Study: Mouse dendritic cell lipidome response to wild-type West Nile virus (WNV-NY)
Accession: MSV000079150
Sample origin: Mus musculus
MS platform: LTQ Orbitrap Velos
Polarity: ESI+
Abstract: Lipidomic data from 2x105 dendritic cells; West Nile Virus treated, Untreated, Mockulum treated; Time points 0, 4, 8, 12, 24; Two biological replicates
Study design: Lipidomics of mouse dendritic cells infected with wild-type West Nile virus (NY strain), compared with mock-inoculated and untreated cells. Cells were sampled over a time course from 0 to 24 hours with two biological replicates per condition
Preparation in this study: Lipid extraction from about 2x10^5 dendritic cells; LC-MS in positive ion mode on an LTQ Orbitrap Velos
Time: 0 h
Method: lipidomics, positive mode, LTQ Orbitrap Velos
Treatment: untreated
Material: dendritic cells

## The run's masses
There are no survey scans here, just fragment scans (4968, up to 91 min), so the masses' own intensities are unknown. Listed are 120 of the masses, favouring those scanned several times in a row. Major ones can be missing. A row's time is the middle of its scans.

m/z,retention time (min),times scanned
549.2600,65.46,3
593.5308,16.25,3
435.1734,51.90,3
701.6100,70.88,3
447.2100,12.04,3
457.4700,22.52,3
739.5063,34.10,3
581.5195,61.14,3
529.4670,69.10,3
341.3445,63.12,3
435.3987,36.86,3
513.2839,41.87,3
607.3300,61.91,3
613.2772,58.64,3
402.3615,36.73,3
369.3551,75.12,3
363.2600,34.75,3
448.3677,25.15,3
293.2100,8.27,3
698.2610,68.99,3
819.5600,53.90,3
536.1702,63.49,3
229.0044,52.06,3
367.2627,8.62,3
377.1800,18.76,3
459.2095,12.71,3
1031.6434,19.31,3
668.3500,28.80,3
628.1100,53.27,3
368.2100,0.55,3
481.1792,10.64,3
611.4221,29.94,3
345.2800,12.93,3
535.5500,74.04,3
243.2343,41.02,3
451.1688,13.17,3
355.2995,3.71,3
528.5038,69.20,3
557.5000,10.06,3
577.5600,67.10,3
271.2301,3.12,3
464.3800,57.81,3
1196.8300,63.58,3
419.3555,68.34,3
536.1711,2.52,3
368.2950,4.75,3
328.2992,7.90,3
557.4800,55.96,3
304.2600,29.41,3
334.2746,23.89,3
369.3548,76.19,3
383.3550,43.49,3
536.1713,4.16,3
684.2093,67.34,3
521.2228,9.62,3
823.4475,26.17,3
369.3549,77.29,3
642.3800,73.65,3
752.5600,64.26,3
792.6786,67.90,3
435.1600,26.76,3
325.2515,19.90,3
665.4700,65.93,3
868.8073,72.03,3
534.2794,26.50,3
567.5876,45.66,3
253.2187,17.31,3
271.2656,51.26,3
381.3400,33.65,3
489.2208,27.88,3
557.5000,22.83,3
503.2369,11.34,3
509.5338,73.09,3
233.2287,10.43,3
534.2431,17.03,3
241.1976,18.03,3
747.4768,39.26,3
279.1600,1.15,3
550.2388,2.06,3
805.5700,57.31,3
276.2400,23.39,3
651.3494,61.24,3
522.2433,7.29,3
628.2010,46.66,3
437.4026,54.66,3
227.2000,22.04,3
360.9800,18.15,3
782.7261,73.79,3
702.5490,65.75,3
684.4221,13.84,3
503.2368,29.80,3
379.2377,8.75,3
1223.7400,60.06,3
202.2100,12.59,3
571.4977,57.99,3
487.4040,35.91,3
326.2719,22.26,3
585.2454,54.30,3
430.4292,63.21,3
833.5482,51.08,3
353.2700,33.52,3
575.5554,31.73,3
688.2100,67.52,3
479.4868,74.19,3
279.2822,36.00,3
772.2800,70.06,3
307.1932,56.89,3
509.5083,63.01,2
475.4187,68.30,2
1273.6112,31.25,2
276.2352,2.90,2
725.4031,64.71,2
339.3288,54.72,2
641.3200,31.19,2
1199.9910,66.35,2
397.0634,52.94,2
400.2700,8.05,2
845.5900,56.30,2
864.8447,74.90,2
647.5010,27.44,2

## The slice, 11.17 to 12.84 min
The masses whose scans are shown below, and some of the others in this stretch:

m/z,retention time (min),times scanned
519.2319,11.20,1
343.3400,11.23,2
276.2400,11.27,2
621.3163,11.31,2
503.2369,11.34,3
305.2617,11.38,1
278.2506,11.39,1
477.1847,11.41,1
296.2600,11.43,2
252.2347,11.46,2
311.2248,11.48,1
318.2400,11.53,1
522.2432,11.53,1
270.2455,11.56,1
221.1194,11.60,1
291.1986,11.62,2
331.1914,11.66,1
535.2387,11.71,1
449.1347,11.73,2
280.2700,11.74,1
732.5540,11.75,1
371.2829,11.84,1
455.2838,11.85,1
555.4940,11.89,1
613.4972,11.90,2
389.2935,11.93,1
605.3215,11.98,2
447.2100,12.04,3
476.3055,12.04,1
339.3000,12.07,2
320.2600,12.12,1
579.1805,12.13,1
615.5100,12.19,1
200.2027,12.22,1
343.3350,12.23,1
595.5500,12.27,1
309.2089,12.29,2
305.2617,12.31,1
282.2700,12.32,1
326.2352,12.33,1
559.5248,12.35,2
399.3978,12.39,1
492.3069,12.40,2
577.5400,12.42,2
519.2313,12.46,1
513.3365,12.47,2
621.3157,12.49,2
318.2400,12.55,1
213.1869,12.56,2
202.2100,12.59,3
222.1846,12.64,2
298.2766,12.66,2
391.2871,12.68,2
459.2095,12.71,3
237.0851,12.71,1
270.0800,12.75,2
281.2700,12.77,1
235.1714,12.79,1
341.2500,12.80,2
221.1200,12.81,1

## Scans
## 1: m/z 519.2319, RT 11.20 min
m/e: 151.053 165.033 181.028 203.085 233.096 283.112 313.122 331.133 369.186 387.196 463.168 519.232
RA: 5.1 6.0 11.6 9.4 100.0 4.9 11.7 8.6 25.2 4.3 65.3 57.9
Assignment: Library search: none. Tentative formulas, best first: C24H41O8P2+, score 0.36. Neutral losses: C4H8 to 463.168.

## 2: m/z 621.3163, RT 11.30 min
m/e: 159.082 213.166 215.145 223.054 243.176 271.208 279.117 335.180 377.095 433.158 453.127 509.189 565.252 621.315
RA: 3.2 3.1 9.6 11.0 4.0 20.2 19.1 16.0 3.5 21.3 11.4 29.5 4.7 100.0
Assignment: Ion C33H51O7P2+, likely [M+H]+ of C33H50O7P2; structure open. Estimated probability 0.96. Likely class: Benzene and substituted derivatives.
Fragment ions:
m/z 159.082 C11H11O+
m/z 213.166 C16H21+
m/z 215.145 C15H19O+
m/z 223.054 C11H12O3P+
m/z 243.176 C17H23O+
m/z 271.208 C19H27O+
m/z 279.117 C15H20O3P+
m/z 335.180 C19H28O3P+
m/z 377.095 C15H23O7P2+
m/z 433.158 C19H31O7P2+
m/z 453.127 C21H27O7P2+
m/z 509.189 C25H35O7P2+
m/z 565.252 C29H43O7P2+ loss of C4H8
m/z 621.315 precursor

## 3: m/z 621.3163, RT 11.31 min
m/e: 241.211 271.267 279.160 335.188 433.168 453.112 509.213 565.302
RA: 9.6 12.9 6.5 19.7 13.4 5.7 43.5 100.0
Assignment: The ion is C33H51O7P2+. A better scan would help confirm this. Some main peaks are unassigned, so the spectrum may be mixed.

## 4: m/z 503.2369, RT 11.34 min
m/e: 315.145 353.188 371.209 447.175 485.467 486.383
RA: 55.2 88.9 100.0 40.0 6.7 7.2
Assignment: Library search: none. Tentative formulas, best first: C25H35N4O5S+, score 0.10. Neutral losses: C4H8 to 447.175.

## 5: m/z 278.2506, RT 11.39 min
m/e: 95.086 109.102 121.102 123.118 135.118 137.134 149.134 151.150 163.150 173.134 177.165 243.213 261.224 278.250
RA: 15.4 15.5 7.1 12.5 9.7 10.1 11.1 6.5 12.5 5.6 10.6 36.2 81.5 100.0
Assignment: The ion is C18H32NO+. Estimated probability 0.98.
Fragment ions:
m/z 95.086 C7H11+
m/z 109.102 C8H13+
m/z 121.102 C9H13+
m/z 123.118 C9H15+
m/z 135.118 C10H15+
m/z 137.134 C10H17+
m/z 149.134 C11H17+
m/z 151.150 C11H19+
m/z 163.150 C12H19+
m/z 177.165 C13H21+
m/z 243.213 C18H27+ loss of H2O + NH3
m/z 261.224 C18H29O+ loss of NH3
m/z 278.250 precursor

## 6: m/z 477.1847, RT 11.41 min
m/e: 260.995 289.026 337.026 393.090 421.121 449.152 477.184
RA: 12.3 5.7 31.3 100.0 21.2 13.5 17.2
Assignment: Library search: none. Tentative formulas, best first: C21H35O8P2+, score 0.39; C22H29N4O6S+, score 0.13. Neutral losses: C2H4 to 449.152, C4H8 to 421.121.

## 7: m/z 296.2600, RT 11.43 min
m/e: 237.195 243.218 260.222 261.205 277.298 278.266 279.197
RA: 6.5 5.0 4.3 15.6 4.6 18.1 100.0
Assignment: Best ion formula, uncertain: C18H34NO2+. A better scan would help confirm this. Some main peaks are unassigned, so the spectrum may be mixed.

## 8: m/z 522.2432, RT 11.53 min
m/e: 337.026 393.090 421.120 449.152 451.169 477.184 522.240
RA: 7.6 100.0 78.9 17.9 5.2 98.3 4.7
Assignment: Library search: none. Formula: undetermined. Neutral losses: C2H7N to 477.184.

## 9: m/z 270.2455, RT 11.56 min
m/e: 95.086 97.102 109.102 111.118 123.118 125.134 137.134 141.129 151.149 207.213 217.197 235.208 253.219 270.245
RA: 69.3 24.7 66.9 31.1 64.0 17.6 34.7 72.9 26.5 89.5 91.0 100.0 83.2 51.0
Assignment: The ion is C16H32NO2+. Estimated probability 0.99.
Fragment ions:
m/z 95.086 C7H11+
m/z 97.102 C7H13+
m/z 109.102 C8H13+
m/z 111.118 C8H15+
m/z 123.118 C9H15+
m/z 125.134 C9H17+
m/z 137.134 C10H17+
m/z 141.129 C9H17O+
m/z 151.149 C11H19+
m/z 207.213 C15H27+ loss of CH5NO2
m/z 217.197 C16H25+ loss of 2 H2O + NH3
m/z 235.208 C16H27O+ loss of H2O + NH3
m/z 253.219 C16H29O2+ loss of NH3
m/z 270.245 precursor

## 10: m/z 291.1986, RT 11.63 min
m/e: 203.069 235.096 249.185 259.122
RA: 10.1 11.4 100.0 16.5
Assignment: The ion is C18H27O3+. A better scan would help confirm this.

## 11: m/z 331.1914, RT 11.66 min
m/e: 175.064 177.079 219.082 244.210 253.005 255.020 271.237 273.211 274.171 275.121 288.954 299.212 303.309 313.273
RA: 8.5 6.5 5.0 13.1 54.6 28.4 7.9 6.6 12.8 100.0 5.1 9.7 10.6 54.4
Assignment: The ion is C18H28NaO4+. Another ion of the same compound would help confirm this. Some main peaks are unassigned, so the spectrum may be mixed.

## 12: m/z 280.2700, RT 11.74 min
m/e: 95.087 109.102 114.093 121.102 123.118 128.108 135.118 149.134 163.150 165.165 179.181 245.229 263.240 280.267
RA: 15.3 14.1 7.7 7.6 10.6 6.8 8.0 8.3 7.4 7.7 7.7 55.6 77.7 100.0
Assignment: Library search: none. Formula: undetermined.

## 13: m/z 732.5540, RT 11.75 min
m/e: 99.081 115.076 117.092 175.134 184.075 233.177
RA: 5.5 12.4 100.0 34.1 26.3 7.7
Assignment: [M+NH4]+ of C36H74O13, probably PPG (12), CC(O)COC(C)COC(C)COC(C)COC(C)COC(C)COC(C)COC(C)COC(C)COC(C)COC(C)COC(C)CO. Estimated probability 0.87. Likely class: Organooxygen compounds.
Possible structures for C36H74O13 [M+NH4]+ (probability):
0.87 PPG (12), CC(O)COC(C)COC(C)COC(C)COC(C)COC(C)COC(C)COC(C)COC(C)COC(C)COC(C)COC(C)CO
0.13 none of these
Fragment ions:
m/z 99.081 C6H11O+
m/z 115.076 C6H11O2+
m/z 117.092 C6H13O2+
m/z 175.134 C9H19O3+
m/z 233.177 C12H25O4+

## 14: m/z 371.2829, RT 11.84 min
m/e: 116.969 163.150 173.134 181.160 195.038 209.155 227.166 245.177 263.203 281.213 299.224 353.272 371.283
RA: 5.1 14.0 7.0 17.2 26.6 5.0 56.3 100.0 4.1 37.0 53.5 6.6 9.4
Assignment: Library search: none. Tentative formulas, best first: C21H39O5+, score 0.89. The first would be C21H38O5 as [M+H]+. Under C21H39O5+: fragment formulas: 353.272 C21H37O4+, 299.224 C17H31O4+, 281.213 C17H29O3+, 245.177 C13H25O4+, 227.166 C13H23O3+, 209.155 C13H21O2+, 181.160 C12H21O+, 173.134 C13H17+, 163.150 C12H19+.

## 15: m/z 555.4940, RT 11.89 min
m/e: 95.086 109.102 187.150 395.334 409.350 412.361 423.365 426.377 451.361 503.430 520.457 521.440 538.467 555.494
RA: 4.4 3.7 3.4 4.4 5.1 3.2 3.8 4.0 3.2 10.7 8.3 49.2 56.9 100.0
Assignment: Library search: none. Tentative formulas, best first: C36H63N2O2+, score 0.88. The first would be C36H62N2O2 as [M+H]+. Under C36H63N2O2+: fragments: 538.467 C36H60NO2+, 520.457 C36H58NO+, 426.377 C29H48NO+, 423.365 C30H47O+, 412.361 C28H46NO+, 409.350 C29H45O+, 395.334 C28H43O+, 187.150 C14H19+, 109.102 C8H13+, 95.086 C7H11+. Neutral losses: NH3 to 538.467, H2O + NH3 to 520.457.

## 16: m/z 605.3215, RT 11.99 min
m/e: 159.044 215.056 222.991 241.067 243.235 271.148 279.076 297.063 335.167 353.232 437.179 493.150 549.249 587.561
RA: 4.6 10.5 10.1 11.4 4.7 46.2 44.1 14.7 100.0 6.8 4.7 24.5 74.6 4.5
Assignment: [M+H]+ of C33H50O6P2, probably Bis (2,4-di-tert-butylphenyl) pentaerythritol diphosphite, CC(C)(C)c1ccc(OP2OCC3(CO2)COP(Oc2ccc(C(C)(C)C)cc2C(C)(C)C)OC3)c(C(C)(C)C)c1. Estimated probability 0.73. Likely class: Benzene and substituted derivatives. A better scan would help confirm this.
Possible structures for C33H50O6P2 [M+H]+ (probability):
0.73 Bis (2,4-di-tert-butylphenyl) pentaerythritol diphosphite, CC(C)(C)c1ccc(OP2OCC3(CO2)COP(Oc2ccc(C(C)(C)C)cc2C(C)(C)C)OC3)c(C(C)(C)C)c1
0.27 none of these
Fragment ions:
m/z 271.148 C14H24O3P+
m/z 335.167 C22H23O3+

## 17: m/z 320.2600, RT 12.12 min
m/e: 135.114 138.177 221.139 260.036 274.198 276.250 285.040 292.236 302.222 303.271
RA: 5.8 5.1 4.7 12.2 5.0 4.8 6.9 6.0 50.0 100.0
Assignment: Best ion formula, uncertain: C20H34NO2+. A better scan would help confirm this.

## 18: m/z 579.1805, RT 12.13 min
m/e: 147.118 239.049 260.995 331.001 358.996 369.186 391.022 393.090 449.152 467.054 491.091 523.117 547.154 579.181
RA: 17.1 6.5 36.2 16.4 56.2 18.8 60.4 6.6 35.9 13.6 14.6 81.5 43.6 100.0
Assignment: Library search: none. Tentative formulas, best first: C24H37O12P2+, score 0.14; C29H33NaO9P+, score 0.13. Neutral losses: CH4O to 547.154, C4H8 to 523.117. Low-mass fragments fit 147.118 C11H15+.

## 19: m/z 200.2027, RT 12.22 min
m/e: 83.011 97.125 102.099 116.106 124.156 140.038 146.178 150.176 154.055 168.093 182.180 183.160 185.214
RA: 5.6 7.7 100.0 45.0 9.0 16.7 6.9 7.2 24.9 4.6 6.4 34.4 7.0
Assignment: Best ion formula, uncertain: C12H26NO+. Some main peaks are unassigned, so the spectrum may be mixed.

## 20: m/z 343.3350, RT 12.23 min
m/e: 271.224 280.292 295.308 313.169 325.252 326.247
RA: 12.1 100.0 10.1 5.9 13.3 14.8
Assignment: Best ion formula, uncertain: C20H43N2O2+. Some main peaks are unassigned, so the spectrum may be mixed.

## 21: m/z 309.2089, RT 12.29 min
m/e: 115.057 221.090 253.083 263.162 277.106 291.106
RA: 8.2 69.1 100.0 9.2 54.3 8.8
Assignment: The ion is C18H29O4+. A better scan would help confirm this. Some main peaks are unassigned, so the spectrum may be mixed.

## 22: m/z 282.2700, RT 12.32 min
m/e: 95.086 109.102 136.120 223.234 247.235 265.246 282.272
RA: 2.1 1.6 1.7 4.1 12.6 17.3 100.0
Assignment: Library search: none. Formula: undetermined.

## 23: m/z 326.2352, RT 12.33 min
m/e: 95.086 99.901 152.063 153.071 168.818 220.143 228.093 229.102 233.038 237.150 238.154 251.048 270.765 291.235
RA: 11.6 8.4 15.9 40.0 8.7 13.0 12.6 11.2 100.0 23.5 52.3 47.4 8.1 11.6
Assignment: Best ion formula, uncertain: C18H32NO4+.

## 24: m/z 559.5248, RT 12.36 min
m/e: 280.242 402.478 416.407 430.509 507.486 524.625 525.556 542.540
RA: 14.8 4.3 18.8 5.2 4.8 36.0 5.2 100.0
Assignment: Best ion formula, uncertain: C36H67N2O2+. A better scan would help confirm this. Some main peaks are unassigned, so the spectrum may be mixed.

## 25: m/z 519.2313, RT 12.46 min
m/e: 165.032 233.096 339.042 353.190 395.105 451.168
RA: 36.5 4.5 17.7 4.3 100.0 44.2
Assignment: Best ion formula, uncertain: C24H41O8P2+. Estimated probability 0.56.
Possible structures for C24H40O8P2 [M+H]+ (probability):
0.15 CC1(C)COP(=O)(Oc2cc(C(C)(C)C)c(OP3(=O)OCC(C)(C)CO3)cc2C(C)(C)C)OC1 (in silico)
0.85 none of these
Fragment ions:
m/z 165.032 C5H10O4P+
m/z 233.096 C10H18O4P+
m/z 339.042 C11H17O8P2+
m/z 353.190 C19H30O4P+
m/z 395.105 C15H25O8P2+
m/z 451.168 C19H33O8P2+ loss of C5H8

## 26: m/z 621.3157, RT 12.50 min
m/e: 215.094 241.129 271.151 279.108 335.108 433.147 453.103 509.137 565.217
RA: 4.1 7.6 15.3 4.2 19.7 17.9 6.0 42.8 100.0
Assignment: The ion is C33H51O7P2+. A better scan would help confirm this. Some main peaks are unassigned, so the spectrum may be mixed.

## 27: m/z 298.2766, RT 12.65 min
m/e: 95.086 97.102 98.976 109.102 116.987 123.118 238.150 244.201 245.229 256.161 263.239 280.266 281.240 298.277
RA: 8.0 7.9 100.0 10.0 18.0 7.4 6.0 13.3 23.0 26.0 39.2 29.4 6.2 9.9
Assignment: Best ion formula, uncertain: C18H36NO2+.

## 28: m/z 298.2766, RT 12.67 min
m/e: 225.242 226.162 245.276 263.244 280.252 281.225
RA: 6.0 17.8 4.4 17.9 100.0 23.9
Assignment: Best ion formula, uncertain: C18H36NO2+. A better scan would help confirm this. Some main peaks are unassigned, so the spectrum may be mixed.

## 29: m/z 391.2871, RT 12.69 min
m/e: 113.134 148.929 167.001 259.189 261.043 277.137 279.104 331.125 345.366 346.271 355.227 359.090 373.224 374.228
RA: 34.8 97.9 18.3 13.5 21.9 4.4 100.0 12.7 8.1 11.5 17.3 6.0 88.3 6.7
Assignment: The ion is C24H39O4+. A better scan would help confirm this. Some main peaks are unassigned, so the spectrum may be mixed.

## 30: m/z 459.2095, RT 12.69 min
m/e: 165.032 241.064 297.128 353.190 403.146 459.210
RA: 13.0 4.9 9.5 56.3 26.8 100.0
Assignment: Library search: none. Tentative formulas, best first: C22H37O6P2+, score 0.33. Neutral losses: C4H8 to 403.146.

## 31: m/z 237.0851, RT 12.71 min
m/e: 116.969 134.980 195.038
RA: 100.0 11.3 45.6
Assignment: Probably not a sample metabolite as such: calcium adduct ion, CaC8H21O3S+. Estimated probability 0.93.

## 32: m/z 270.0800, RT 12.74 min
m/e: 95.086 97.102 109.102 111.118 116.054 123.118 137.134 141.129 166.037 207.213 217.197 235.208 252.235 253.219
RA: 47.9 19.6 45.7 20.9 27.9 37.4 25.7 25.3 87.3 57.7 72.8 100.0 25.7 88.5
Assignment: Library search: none. Formula: undetermined. Low-mass fragments fit 123.118 C9H15+, 111.118 C8H15+, 109.102 C8H13+, 97.102 C7H13+, 95.086 C7H11+.

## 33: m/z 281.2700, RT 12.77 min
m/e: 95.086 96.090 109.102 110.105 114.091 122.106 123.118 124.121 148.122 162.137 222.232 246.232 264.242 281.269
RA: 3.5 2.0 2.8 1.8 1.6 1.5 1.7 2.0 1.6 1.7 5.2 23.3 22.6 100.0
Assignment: Best ion formula, uncertain: C18H34NO+. What was isolated is the M+1 isotope of that ion.

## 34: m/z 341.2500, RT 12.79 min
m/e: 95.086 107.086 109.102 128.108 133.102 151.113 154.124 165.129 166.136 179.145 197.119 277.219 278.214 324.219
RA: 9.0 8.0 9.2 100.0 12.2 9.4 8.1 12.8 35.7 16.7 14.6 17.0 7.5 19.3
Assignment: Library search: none. Formula: undetermined. Low-mass fragments fit 165.129 C11H17O+, 151.113 C10H15O+, 133.102 C10H13+, 128.108 C7H14NO+, 109.102 C8H13+, 107.086 C8H11+, 95.086 C7H11+.

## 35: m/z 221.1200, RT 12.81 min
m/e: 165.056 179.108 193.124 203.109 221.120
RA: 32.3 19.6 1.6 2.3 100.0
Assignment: Ion C13H17O3+, likely [M+H]+ of C13H16O3; structure open. Estimated probability 0.80.
Fragment ions:
m/z 165.056 C9H9O3+ loss of C4H8
m/z 179.108 C11H15O2+ loss of C2H2O
m/z 193.124 C12H17O2+ loss of CO
m/z 203.109 C13H15O2+ loss of H2O
m/z 221.120 precursor

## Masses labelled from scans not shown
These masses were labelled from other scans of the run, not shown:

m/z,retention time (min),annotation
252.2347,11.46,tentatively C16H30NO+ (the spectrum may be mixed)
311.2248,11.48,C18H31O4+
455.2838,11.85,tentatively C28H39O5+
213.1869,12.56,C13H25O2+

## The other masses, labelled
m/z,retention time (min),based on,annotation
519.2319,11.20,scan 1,no label
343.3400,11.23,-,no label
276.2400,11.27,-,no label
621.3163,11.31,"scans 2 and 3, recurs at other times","probably C33H50O7P2 [M+H]+ (perhaps background, or a peak's tail)"
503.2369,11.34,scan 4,no label
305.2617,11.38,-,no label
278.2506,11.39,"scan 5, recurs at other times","C18H32NO+ (perhaps background, or a peak's tail)"
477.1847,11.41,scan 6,no label
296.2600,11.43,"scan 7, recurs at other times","tentatively C18H34NO2+ (the spectrum may be mixed) (perhaps background, or a peak's tail)"
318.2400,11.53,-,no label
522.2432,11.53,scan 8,no label
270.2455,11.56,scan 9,C16H32NO2+
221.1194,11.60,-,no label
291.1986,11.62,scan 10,probably C18H27O3+
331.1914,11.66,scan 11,probably C18H28NaO4+ (the spectrum may be mixed)
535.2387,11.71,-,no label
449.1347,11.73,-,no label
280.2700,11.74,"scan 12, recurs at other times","no label (perhaps background, or a peak's tail)"
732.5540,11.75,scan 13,"likely PPG (12), C36H74O13 [M+NH4]+, usually a lab contaminant"
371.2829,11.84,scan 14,no label
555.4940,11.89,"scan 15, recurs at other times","no label (perhaps background, or a peak's tail)"
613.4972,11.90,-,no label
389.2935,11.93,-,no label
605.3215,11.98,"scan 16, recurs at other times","likely Bis (2,4-di-tert-butylphenyl) pentaerythritol diphosphite, C33H50O6P2 [M+H]+, usually a lab contaminant (perhaps background, or a peak's tail)"
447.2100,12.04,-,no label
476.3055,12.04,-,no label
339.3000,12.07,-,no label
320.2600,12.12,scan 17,tentatively C20H34NO2+
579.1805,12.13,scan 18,no label
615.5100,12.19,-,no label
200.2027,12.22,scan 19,tentatively C12H26NO+ (the spectrum may be mixed)
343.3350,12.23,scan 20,tentatively C20H43N2O2+ (the spectrum may be mixed)
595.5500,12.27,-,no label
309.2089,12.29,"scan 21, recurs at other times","probably C18H29O4+ (the spectrum may be mixed) (perhaps background, or a peak's tail)"
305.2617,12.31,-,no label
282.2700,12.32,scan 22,no label
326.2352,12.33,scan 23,tentatively C18H32NO4+
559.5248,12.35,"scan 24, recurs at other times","tentatively C36H67N2O2+ (the spectrum may be mixed) (perhaps background, or a peak's tail)"
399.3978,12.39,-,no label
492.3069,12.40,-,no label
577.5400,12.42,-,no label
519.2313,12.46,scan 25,tentatively C24H41O8P2+
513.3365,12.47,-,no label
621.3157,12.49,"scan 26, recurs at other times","probably C33H51O7P2+ (the spectrum may be mixed) (perhaps background, or a peak's tail)"
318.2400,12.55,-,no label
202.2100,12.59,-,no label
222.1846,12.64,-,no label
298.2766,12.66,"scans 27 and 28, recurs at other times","tentatively C18H36NO2+ (perhaps background, or a peak's tail)"
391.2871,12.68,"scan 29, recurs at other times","probably C24H39O4+ (the spectrum may be mixed) (perhaps background, or a peak's tail)"
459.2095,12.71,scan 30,no label
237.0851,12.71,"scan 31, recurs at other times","probably a calcium adduct ion (perhaps background, or a peak's tail)"
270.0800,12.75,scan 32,no label
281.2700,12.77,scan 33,perhaps an isotope peak of C18H34NO+
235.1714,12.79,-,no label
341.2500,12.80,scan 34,no label
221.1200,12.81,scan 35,probably C13H16O3 [M+H]+